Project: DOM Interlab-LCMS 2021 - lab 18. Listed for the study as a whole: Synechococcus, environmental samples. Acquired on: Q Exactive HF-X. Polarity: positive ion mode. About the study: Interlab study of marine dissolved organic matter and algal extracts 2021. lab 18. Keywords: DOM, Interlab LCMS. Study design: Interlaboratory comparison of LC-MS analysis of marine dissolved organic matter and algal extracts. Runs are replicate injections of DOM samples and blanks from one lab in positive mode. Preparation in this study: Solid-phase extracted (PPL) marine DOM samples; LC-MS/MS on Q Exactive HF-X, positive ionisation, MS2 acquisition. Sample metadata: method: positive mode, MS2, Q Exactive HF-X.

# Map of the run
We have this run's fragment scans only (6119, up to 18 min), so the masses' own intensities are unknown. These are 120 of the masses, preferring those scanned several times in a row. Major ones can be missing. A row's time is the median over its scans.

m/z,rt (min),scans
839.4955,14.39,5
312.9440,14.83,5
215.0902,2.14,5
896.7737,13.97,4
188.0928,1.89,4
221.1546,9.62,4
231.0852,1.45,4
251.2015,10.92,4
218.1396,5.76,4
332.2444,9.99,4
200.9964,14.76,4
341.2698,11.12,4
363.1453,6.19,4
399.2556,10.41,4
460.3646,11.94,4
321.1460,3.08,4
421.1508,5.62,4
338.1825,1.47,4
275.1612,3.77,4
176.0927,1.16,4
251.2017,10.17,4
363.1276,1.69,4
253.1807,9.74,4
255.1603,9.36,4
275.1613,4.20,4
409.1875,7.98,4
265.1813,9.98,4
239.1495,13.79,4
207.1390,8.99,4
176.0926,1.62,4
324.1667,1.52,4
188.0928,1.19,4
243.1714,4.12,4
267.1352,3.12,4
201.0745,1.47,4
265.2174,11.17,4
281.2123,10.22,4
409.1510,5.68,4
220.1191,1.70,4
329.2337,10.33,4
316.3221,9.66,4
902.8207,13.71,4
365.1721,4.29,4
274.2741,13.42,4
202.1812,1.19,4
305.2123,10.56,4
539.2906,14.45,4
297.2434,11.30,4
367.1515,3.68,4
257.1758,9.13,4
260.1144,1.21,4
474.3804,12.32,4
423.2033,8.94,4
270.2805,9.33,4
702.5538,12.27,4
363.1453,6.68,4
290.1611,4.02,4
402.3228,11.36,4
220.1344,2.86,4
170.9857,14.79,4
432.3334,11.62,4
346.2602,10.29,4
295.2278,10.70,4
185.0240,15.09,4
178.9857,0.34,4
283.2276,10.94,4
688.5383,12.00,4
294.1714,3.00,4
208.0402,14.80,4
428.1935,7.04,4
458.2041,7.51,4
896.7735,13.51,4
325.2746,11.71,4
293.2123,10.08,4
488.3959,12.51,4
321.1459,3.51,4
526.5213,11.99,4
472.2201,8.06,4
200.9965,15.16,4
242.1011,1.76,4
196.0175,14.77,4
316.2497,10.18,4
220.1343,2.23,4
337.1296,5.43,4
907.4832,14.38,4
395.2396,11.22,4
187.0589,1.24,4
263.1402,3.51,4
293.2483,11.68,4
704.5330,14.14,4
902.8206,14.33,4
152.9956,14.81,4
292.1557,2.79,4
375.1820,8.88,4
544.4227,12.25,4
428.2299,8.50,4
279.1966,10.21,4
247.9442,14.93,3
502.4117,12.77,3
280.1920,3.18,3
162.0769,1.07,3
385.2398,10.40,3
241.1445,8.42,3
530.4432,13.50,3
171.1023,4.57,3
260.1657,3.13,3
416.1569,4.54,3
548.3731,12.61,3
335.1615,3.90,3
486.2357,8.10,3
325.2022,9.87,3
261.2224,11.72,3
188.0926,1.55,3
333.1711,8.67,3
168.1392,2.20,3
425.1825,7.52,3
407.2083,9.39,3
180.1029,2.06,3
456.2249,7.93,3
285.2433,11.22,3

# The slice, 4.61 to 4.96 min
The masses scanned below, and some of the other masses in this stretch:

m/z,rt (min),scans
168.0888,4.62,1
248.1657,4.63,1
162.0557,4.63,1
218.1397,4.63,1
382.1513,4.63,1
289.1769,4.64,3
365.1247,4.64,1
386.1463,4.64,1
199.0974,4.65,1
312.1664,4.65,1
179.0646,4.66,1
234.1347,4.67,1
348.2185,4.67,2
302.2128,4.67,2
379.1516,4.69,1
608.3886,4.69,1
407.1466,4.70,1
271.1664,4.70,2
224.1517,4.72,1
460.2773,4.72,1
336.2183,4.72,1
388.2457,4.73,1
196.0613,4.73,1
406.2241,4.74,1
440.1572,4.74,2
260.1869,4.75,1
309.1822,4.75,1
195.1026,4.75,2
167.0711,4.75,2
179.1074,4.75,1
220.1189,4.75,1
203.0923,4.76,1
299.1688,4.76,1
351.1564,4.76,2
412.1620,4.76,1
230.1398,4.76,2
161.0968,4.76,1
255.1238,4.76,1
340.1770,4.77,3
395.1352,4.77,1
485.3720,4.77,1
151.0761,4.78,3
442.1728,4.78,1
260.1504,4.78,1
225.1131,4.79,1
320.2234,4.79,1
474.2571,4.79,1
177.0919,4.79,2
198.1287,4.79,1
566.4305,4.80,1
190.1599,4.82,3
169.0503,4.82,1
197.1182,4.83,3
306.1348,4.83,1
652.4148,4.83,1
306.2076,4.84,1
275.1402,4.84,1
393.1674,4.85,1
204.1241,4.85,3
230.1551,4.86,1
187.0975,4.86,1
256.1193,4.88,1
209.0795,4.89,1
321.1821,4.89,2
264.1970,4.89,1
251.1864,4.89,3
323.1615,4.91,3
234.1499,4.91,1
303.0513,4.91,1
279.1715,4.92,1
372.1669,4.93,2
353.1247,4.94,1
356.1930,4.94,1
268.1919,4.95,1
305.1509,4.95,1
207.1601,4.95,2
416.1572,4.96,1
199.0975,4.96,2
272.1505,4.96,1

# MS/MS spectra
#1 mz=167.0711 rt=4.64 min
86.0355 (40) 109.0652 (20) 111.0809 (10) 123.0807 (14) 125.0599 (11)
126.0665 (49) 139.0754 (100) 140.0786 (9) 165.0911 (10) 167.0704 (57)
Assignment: Likely formula C9H10O3 ([M+H]+, ion C9H11O3+).
Annotated peaks:
167.0704 precursor
139.0754 C8H11O2+ (loss of CO)
125.0599 C7H9O2+ (loss of C2H2O)
123.0807 C8H11O+ (loss of CO2)
111.0809 C7H11O+ (loss of C2O2)
109.0652 C7H9O+ (loss of C2H2O2)

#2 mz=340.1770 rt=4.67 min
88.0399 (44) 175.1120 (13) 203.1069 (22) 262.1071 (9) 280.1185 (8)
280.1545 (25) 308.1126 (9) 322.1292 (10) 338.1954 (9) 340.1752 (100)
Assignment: Likely formula C17H25NO6 ([M+H]+, ion C17H26NO6+).
Annotated peaks:
340.1752 precursor
280.1545 C15H22NO4+ (loss of C2H4O2)
280.1185 C14H18NO5+ (loss of C3H8O)
262.1071 C14H16NO4+
203.1069 C13H15O2+ (loss of C4H11NO4)
175.1120 C12H15O+ (loss of C5H11NO5)
88.0399 C3H6NO2+

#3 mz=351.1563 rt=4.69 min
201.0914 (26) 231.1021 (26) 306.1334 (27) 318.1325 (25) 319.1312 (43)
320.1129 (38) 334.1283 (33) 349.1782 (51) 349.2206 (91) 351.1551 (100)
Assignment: Best ion formula, uncertain: C17H23N2O6+.
Annotated peaks:
351.1551 precursor
334.1283 C17H20NO6+ (loss of NH3)
320.1129 C16H18NO6+ (loss of CH5N)
319.1312 C16H19N2O5+ (loss of CH4O)
306.1334 C16H20NO5+ (loss of CH3NO)
231.1021 C14H15O3+ (loss of C3H8N2O3)
201.0914 C13H13O2+ (loss of C4H10N2O4)

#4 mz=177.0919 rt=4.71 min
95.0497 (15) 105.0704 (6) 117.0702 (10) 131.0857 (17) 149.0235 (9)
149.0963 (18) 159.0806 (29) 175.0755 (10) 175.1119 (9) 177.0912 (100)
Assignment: The ion is C11H13O2+.
Annotated peaks:
177.0912 precursor
159.0806 C11H11O+ (loss of H2O)
149.0963 C10H13O+ (loss of CO)
131.0857 C10H11+ (loss of CH2O2)
117.0702 C9H9+ (loss of C2H4O2)
105.0704 C8H9+ (loss of C3H4O2)
95.0497 C6H7O+ (loss of C5H6O)

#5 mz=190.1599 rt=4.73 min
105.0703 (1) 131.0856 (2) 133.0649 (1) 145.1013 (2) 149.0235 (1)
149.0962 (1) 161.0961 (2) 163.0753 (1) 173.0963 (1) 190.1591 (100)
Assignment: Best ion formula, uncertain: C13H20N+.

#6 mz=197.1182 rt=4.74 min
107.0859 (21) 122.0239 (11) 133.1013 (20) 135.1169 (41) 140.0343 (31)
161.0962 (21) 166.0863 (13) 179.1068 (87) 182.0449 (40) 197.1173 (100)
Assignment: Likely Loliolide, CC1(C)CC(O)CC2(C)OC(=O)C=C12 (C11H16O3, [M+H]+). Class: Benzofurans.
Ranked candidates for C11H16O3 [M+H]+:
Loliolide, CC1(C)CC(O)CC2(C)OC(=O)C=C12 80%
not listed 20%
Annotated peaks:
197.1173 precursor
179.1068 C11H15O2+ (loss of H2O)
161.0962 C11H13O+ (loss of 2 H2O)
135.1169 C10H15+ (loss of CH2O3)
133.1013 C10H13+ (loss of CH2O2 + H2O)
107.0859 C8H11+ (loss of C3H6O3)

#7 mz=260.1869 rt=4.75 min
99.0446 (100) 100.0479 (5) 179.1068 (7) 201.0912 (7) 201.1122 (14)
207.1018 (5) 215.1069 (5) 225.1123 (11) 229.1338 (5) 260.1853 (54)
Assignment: The ion is C13H26NO4+.
Annotated peaks:
260.1853 precursor
201.1122 C10H17O4+ (loss of C3H9N)
179.1068 C11H15O2+
99.0446 C5H7O2+ (loss of C8H19NO2)

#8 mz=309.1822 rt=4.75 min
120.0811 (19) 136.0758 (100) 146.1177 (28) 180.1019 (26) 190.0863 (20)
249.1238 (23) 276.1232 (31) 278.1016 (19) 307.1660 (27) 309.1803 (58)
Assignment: Best ion formula, uncertain: C16H25N2O4+.
Annotated peaks:
309.1803 precursor
249.1238 C13H17N2O3+ (loss of C3H8O)
190.0863 C11H12NO2+ (loss of C5H13NO2)
180.1019 C10H14NO2+ (loss of C6H11NO2)
146.1177 C7H16NO2+ (loss of C9H9NO2)
136.0758 C8H10NO+ (loss of C8H15NO3)
120.0811 C8H10N+ (loss of C8H15NO4)

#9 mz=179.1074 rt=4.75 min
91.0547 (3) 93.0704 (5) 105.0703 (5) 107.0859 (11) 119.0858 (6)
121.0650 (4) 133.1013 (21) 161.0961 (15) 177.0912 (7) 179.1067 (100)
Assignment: The ion is C11H15O2+.
Annotated peaks:
179.1067 precursor
161.0961 C11H13O+ (loss of H2O)
133.1013 C10H13+ (loss of CH2O2)
121.0650 C8H9O+ (loss of C3H6O)
119.0858 C9H11+ (loss of C2H4O2)
107.0859 C8H11+ (loss of C3H4O2)
105.0703 C8H9+ (loss of C3H6O2)
93.0704 C7H9+ (loss of C4H6O2)
91.0547 C7H7+ (loss of C4H8O2)

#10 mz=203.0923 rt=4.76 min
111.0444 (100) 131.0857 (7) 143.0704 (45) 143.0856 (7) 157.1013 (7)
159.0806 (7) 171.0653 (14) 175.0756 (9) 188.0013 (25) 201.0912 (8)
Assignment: The ion is C9H15O5+. This ion alone may not settle the call.
Annotated peaks:
171.0653 C8H11O4+ (loss of CH4O)
143.0704 C7H11O3+ (loss of C2H4O2)
111.0444 C6H7O2+ (loss of C3H8O3)

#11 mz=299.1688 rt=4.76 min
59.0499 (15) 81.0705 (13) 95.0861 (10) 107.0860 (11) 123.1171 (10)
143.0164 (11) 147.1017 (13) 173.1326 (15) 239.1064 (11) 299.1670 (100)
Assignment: Best ion formula, uncertain: C16H27O3S+.
Annotated peaks:
299.1670 precursor
173.1326 C13H17+
147.1017 C7H15O3+ (loss of C9H12S)
143.0164 C6H7O2S+ (loss of C10H20O)
123.1171 C9H15+ (loss of C7H12O3S)
107.0860 C8H11+ (loss of C8H16O3S)
95.0861 C7H11+
81.0705 C6H9+
59.0499 C3H7O+

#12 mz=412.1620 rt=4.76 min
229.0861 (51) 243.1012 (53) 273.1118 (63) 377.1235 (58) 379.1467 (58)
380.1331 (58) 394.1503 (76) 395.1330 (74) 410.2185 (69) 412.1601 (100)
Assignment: Best ion formula, uncertain: C19H26NO9+.
Annotated peaks:
412.1601 precursor
395.1330 C19H23O9+ (loss of NH3)
394.1503 C19H24NO8+ (loss of H2O)
380.1331 C18H22NO8+ (loss of CH4O)
377.1235 C19H21O8+ (loss of H2O + NH3)
273.1118 C16H17O4+ (loss of C3H9NO5)
243.1012 C15H15O3+ (loss of C4H11NO6)
229.0861 C14H13O3+ (loss of C5H13NO6)

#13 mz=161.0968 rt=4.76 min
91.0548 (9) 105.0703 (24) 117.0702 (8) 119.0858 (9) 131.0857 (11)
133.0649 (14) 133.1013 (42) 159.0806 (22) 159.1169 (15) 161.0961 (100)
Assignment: The ion is C11H13O+. Possibly formed in the source.
Annotated peaks:
161.0961 precursor
133.1013 C10H13+ (loss of CO)
133.0649 C9H9O+ (loss of C2H4)
131.0857 C10H11+ (loss of CH2O)
119.0858 C9H11+ (loss of C2H2O)
117.0702 C9H9+ (loss of C2H4O)
105.0703 C8H9+ (loss of C3H4O)
91.0548 C7H7+ (loss of C4H6O)

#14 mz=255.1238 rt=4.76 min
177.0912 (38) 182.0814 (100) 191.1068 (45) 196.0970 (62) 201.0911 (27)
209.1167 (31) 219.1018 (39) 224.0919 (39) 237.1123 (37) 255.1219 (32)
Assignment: Likely formula C13H18O5 ([M+H]+, ion C13H19O5+).
Annotated peaks:
255.1219 precursor
237.1123 C13H17O4+ (loss of H2O)
219.1018 C13H15O3+ (loss of 2 H2O)
209.1167 C12H17O3+ (loss of CH2O2)
201.0911 C13H13O2+ (loss of 3 H2O)
191.1068 C12H15O2+ (loss of CH2O2 + H2O)
177.0912 C11H13O2+ (loss of C2H6O3)

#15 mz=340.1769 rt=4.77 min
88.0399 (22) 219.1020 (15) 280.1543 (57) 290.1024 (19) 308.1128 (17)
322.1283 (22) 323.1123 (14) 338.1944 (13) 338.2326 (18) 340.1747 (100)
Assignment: Best ion formula, uncertain: C17H26NO6+.
Annotated peaks:
340.1747 precursor
280.1543 C15H22NO4+ (loss of C2H4O2)
219.1020 C13H15O3+ (loss of C4H11NO3)
88.0399 C3H6NO2+

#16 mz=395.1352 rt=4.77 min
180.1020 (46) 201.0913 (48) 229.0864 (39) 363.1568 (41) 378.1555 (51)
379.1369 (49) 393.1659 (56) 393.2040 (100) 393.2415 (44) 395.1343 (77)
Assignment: Likely formula C19H22O9 ([M+H]+, ion C19H23O9+).

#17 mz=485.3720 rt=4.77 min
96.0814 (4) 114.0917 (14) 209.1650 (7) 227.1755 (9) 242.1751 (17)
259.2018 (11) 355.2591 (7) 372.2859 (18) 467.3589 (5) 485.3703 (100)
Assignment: Likely formula C25H48N4O5 ([M+H]+, ion C25H49N4O5+).
Ranked candidates for C25H48N4O5 [M+H]+:
COC(=O)CCCCCNC(=O)CCCCCNC(=O)CCCCCNC(=O)CCCCCN (in silico) 21%
not listed 79%
Annotated peaks:
485.3703 precursor
467.3589 C25H47N4O4+ (loss of H2O)
372.2859 C19H38N3O4+ (loss of C6H11NO)
355.2591 C19H35N2O4+ (loss of C6H14N2O)
259.2018 C13H27N2O3+
242.1751 C13H24NO3+
227.1755 C12H23N2O2+
209.1650 C12H21N2O+
114.0917 C6H12NO+
96.0814 C6H10N+

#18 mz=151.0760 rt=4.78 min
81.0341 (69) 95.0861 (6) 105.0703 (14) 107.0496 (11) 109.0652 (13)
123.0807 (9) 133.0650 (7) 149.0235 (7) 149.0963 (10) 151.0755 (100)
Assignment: The ion is C9H11O2+.
Annotated peaks:
151.0755 precursor
133.0650 C9H9O+ (loss of H2O)
123.0807 C8H11O+ (loss of CO)
109.0652 C7H9O+ (loss of C2H2O)
107.0496 C7H7O+ (loss of C2H4O)
105.0703 C8H9+ (loss of CH2O2)
95.0861 C7H11+ (loss of C2O2)
81.0341 C5H5O+ (loss of C4H6O)

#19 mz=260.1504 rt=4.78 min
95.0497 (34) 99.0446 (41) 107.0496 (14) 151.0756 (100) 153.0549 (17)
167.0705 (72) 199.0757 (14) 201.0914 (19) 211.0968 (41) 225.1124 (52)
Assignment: Likely formula C12H18O5 ([M+NH4]+, ion C12H22NO5+).
Annotated peaks:
225.1124 C12H17O4+ (loss of H2O + NH3)
211.0968 C11H15O4+
167.0705 C9H11O3+
151.0756 C9H11O2+
107.0496 C7H7O+
99.0446 C5H7O2+ (loss of C7H15NO3)
95.0497 C6H7O+ (loss of C6H15NO4)

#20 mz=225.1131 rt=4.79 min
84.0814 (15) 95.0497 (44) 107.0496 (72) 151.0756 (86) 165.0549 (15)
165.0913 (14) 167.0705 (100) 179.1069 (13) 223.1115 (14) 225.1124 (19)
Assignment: Elutes with scan 19, and together they fit one molecule, C12H18O5, as [M+NH4]+ there and [M+H-H2O]+ here. That would make the ion C12H17O4+.
Annotated peaks:
225.1124 precursor
179.1069 C11H15O2+ (loss of CH2O2)
167.0705 C9H11O3+ (loss of C3H6O)
165.0913 C10H13O2+ (loss of C2H4O2)
165.0549 C9H9O3+ (loss of C3H8O)
151.0756 C9H11O2+ (loss of C3H6O2)
107.0496 C7H7O+ (loss of C5H10O3)
95.0497 C6H7O+ (loss of C6H10O3)

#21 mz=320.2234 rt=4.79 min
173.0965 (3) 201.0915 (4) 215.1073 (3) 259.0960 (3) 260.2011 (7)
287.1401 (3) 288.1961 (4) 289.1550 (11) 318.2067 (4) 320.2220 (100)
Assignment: Best ion formula, uncertain: C19H30NO3+.

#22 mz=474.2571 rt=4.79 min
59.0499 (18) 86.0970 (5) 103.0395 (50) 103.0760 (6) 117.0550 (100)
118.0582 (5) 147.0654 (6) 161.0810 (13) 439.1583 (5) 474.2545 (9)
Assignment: [M+NH4]+ of C19H36O12; best candidate, uncertain: COC(=O)COCCOCCOCCOCCOCCOCCOCCOCC(=O)O. Class: Carboxylic acids and derivatives.
Ranked candidates for C19H36O12 [M+NH4]+:
COC(=O)COCCOCCOCCOCCOCCOCCOCCOCC(=O)O 68%
not listed 32%
Annotated peaks:
474.2545 precursor
161.0810 C7H13O4+
147.0654 C6H11O4+
117.0550 C5H9O3+
103.0760 C5H11O2+
103.0395 C4H7O3+
59.0499 C3H7O+

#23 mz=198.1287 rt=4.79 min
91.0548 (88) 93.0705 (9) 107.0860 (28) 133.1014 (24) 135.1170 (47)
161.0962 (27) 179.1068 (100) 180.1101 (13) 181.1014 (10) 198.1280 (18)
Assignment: The ion is C14H16N+.

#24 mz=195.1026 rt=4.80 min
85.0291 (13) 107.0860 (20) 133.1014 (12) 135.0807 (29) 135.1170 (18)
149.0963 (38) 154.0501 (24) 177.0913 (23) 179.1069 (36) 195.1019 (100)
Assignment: The ion is C11H15O3+.
Annotated peaks:
195.1019 precursor
177.0913 C11H13O2+ (loss of H2O)
149.0963 C10H13O+ (loss of CH2O2)
135.0807 C9H11O+ (loss of C2H4O2)
133.1014 C10H13+ (loss of CH2O3)
107.0860 C8H11+ (loss of C3H4O3)
85.0291 C4H5O2+ (loss of C7H10O)

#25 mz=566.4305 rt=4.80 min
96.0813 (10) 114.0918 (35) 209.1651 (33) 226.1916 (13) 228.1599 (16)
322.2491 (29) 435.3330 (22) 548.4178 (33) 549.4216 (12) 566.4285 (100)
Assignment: [M+H]+ of C30H55N5O5; best candidate, uncertain: O=C1CCCCCNC(=O)CCCCCNC(=O)CCCCCNC(=O)CCCCCNC(=O)CCCCCN1.
Ranked candidates for C30H55N5O5 [M+H]+:
O=C1CCCCCNC(=O)CCCCCNC(=O)CCCCCNC(=O)CCCCCNC(=O)CCCCCN1 57%
not listed 43%
Annotated peaks:
566.4285 precursor
548.4178 C30H54N5O4+ (loss of H2O)
435.3330 C24H43N4O3+ (loss of C6H13NO2)
322.2491 C18H32N3O2+
228.1599 C12H22NO3+
226.1916 C12H24N3O+
209.1651 C12H21N2O+
114.0918 C6H12NO+
96.0813 C6H10N+

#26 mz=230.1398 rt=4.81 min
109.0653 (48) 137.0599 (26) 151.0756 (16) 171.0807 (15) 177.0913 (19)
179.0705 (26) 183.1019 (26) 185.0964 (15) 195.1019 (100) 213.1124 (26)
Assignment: Likely formula C11H16O4 ([M+NH4]+, ion C11H20NO4+).
Annotated peaks:
213.1124 C11H17O4+ (loss of NH3)
195.1019 C11H15O3+ (loss of H2O + NH3)
183.1019 C10H15O3+ (loss of CH5NO)
177.0913 C11H13O2+ (loss of 2 H2O + NH3)
151.0756 C9H11O2+
137.0599 C8H9O2+
109.0653 C7H9O+ (loss of C4H11NO3)

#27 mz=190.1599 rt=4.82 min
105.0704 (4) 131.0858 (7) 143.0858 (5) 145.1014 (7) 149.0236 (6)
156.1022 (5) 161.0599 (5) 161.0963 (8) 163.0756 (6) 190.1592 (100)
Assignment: Best ion formula, uncertain: C13H20N+.

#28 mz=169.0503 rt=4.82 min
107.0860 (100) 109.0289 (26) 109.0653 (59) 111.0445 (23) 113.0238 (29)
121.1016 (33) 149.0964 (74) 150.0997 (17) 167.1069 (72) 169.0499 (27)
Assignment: Likely formula C8H8O4 ([M+H]+, ion C8H9O4+).

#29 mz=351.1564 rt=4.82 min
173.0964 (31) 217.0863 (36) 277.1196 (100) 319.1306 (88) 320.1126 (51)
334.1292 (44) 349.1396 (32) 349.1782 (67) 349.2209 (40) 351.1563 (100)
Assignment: Best ion formula, uncertain: C17H23N2O6+. This scan alone may not settle the call.
Annotated peaks:
351.1563 precursor
334.1292 C17H20NO6+ (loss of NH3)
320.1126 C16H18NO6+ (loss of CH5N)
319.1306 C16H19N2O5+ (loss of CH4O)
277.1196 C14H17N2O4+ (loss of C3H6O2)
217.0863 C13H13O3+ (loss of C4H10N2O3)
173.0964 C12H13O+ (loss of C5H10N2O5)

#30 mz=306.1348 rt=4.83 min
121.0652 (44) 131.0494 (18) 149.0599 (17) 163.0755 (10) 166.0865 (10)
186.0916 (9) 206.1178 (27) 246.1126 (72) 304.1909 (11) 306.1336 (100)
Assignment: Best ion formula, uncertain: C16H20NO5+.
Annotated peaks:
306.1336 precursor
246.1126 C14H16NO3+ (loss of C2H4O2)
206.1178 C12H16NO2+ (loss of C4H4O3)
186.0916 C12H12NO+ (loss of C4H8O4)
166.0865 C9H12NO2+ (loss of C7H8O3)
163.0755 C10H11O2+ (loss of C6H9NO3)
149.0599 C9H9O2+ (loss of C7H11NO3)
131.0494 C9H7O+ (loss of C7H13NO4)
121.0652 C8H9O+ (loss of C8H11NO4)

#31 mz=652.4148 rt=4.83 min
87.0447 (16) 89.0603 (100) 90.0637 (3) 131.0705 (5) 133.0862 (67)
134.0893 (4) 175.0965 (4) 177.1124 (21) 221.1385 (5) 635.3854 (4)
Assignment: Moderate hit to HO-PEG14-OH, OCCOCCOCCOCCOCCOCCOCCOCCOCCOCCOCCOCCOCCOCCO; C28H58O15 as [M+NH4]+. The formula is firmer than the structure.
Annotated peaks:
635.3854 C28H59O15+ (loss of NH3)
221.1385 C10H21O5+
177.1124 C8H17O4+
175.0965 C8H15O4+
133.0862 C6H13O3+
131.0705 C6H11O3+
89.0603 C4H9O2+
87.0447 C4H7O2+

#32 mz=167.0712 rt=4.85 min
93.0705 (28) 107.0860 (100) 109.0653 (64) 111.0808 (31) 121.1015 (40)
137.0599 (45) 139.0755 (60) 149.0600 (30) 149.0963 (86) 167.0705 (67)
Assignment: Likely formula C9H10O3 ([M+H]+, ion C9H11O3+).
Annotated peaks:
167.0705 precursor
149.0600 C9H9O2+ (loss of H2O)
139.0755 C8H11O2+ (loss of CO)
137.0599 C8H9O2+ (loss of CH2O)
111.0808 C7H11O+ (loss of C2O2)
109.0653 C7H9O+ (loss of C2H2O2)
93.0705 C7H9+ (loss of C2H2O3)

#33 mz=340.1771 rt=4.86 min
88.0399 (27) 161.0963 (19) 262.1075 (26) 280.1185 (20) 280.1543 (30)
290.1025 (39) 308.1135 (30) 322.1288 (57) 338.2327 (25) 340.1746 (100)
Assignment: Best ion formula, uncertain: C17H26NO6+.
Annotated peaks:
340.1746 precursor
280.1543 C15H22NO4+ (loss of C2H4O2)
280.1185 C14H18NO5+ (loss of C3H8O)
262.1075 C14H16NO4+
161.0963 C11H13O+ (loss of C6H13NO5)
88.0399 C3H6NO2+

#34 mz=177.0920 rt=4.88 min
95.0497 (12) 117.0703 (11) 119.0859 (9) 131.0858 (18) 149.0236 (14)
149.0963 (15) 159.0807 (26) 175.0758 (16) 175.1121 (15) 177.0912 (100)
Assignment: The ion is C11H13O2+.
Annotated peaks:
177.0912 precursor
159.0807 C11H11O+ (loss of H2O)
149.0963 C10H13O+ (loss of CO)
131.0858 C10H11+ (loss of CH2O2)
119.0859 C9H11+ (loss of C2H2O2)
117.0703 C9H9+ (loss of C2H4O2)
95.0497 C6H7O+ (loss of C5H6O)

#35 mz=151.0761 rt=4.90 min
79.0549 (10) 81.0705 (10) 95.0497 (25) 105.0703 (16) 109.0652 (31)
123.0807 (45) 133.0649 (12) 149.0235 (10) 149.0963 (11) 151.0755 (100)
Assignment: The ion is C9H11O2+.
Annotated peaks:
151.0755 precursor
133.0649 C9H9O+ (loss of H2O)
123.0807 C8H11O+ (loss of CO)
109.0652 C7H9O+ (loss of C2H2O)
105.0703 C8H9+ (loss of CH2O2)
95.0497 C6H7O+ (loss of C3H4O)
81.0705 C6H9+ (loss of C3H2O2)
79.0549 C6H7+ (loss of C3H4O2)

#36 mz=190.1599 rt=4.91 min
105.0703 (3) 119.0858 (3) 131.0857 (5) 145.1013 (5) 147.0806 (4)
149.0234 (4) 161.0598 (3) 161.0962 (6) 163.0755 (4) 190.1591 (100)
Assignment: Best ion formula, uncertain: C13H20N+.

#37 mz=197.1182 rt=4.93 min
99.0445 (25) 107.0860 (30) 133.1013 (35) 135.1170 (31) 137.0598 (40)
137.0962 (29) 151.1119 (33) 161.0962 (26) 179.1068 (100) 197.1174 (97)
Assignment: The ion is C11H17O3+.
Annotated peaks:
197.1174 precursor
179.1068 C11H15O2+ (loss of H2O)
161.0962 C11H13O+ (loss of 2 H2O)
151.1119 C10H15O+ (loss of CH2O2)
137.0962 C9H13O+ (loss of C2H4O2)
137.0598 C8H9O2+ (loss of C3H8O)
135.1170 C10H15+ (loss of CH2O3)
133.1013 C10H13+ (loss of CH2O2 + H2O)
107.0860 C8H11+ (loss of C3H6O3)
99.0445 C5H7O2+ (loss of C6H10O)

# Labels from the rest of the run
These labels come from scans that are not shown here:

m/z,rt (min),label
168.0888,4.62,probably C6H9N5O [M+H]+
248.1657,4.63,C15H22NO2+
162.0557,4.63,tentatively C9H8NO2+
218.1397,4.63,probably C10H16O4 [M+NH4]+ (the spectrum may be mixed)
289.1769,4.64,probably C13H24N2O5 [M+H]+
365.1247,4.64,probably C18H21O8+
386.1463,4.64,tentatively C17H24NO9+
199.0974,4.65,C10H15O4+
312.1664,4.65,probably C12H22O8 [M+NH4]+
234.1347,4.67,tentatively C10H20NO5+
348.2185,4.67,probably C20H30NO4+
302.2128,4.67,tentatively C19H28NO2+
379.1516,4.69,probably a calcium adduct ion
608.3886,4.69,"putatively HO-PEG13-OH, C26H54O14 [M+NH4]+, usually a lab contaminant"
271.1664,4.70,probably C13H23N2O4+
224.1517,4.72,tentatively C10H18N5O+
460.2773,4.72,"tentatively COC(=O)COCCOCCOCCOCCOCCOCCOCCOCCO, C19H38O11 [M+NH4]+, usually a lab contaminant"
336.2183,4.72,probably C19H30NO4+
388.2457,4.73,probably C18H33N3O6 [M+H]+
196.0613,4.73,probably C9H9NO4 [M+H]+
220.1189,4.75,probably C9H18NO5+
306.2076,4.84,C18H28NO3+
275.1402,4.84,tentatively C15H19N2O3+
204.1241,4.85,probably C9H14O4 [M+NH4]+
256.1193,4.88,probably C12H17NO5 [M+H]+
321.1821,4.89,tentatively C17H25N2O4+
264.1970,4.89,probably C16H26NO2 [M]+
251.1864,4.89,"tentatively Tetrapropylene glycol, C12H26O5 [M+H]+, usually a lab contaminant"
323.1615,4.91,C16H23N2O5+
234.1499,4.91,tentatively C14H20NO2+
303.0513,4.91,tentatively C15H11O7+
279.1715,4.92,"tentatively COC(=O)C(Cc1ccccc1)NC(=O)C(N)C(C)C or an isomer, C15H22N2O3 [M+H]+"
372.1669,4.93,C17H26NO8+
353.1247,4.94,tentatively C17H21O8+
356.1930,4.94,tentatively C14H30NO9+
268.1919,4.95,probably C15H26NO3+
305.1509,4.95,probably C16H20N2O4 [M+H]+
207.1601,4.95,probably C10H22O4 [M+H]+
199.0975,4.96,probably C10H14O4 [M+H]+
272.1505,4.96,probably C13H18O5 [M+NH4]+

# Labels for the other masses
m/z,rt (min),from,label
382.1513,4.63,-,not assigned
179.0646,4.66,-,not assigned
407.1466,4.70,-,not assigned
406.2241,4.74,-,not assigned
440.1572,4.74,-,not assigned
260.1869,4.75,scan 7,C13H26NO4+
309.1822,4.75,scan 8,tentatively C16H25N2O4+
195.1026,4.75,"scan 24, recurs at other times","C11H15O3+ (perhaps background, or a peak's tail)"
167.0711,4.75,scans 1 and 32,probably C9H10O3 [M+H]+
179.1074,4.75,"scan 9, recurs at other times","C11H15O2+ (perhaps background, or a peak's tail)"
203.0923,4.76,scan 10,probably C9H15O5+
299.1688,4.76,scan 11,tentatively C16H27O3S+
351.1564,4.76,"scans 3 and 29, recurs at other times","tentatively C17H23N2O6+ (perhaps background, or a peak's tail)"
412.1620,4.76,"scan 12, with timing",probably [M+NH4]+ of the molecule that gives 395.1352 (C19H22O9)
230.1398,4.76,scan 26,probably C11H16O4 [M+NH4]+
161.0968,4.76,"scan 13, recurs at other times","C11H13O+ (perhaps background, or a peak's tail)"
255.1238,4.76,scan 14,probably C13H18O5 [M+H]+
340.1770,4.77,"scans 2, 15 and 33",probably C17H25NO6 [M+H]+
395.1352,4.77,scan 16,probably C19H22O9 [M+H]+
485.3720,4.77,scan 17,probably C25H48N4O5 [M+H]+
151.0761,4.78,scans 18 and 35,C9H11O2+
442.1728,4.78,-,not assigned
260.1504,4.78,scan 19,probably C12H18O5 [M+NH4]+
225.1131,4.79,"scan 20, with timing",probably [M+H-H2O]+ of the molecule that gives 260.1504 (C12H18O5)
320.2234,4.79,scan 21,tentatively C19H30NO3+
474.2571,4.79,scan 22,"tentatively COC(=O)COCCOCCOCCOCCOCCOCCOCCOCC(=O)O, C19H36O12 [M+NH4]+, usually a lab contaminant"
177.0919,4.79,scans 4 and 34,C11H13O2+
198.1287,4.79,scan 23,probably C14H16N+
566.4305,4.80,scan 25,"tentatively O=C1CCCCCNC(=O)CCCCCNC(=O)CCCCCNC(=O)CCCCCNC(=O)CCCCCN1, C30H55N5O5 [M+H]+, usually a lab contaminant"
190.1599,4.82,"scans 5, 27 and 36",tentatively C13H20N+
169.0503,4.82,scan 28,probably C8H8O4 [M+H]+
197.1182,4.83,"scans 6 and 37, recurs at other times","likely Loliolide, C11H16O3 [M+H]+ (perhaps background, or a peak's tail)"
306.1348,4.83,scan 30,tentatively C16H20NO5+
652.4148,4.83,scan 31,"tentatively HO-PEG14-OH or an isomer, C28H58O15 [M+NH4]+, usually a lab contaminant"
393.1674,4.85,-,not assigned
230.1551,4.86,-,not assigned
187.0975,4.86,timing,probably [M+H]+ of the molecule that gives 204.1241 (C9H14O4)
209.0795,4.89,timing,probably [M+Na]+ of the molecule that gives 204.1241 (C9H14O4)
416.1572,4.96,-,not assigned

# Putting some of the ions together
- At 4.77 min, 2 masses probably come from one molecule, C19H22O9: 395.1352 [M+H]+ and 412.1620 [M+NH4]+.
- At 4.78 min, 2 masses probably come from one molecule, C12H18O5: 260.1504 [M+NH4]+ and 225.1131 [M+H-H2O]+.
- At 4.85 min, 3 masses probably come from one molecule, C9H14O4: 204.1241 [M+NH4]+, 187.0975 [M+H]+ and 209.0795 [M+Na]+.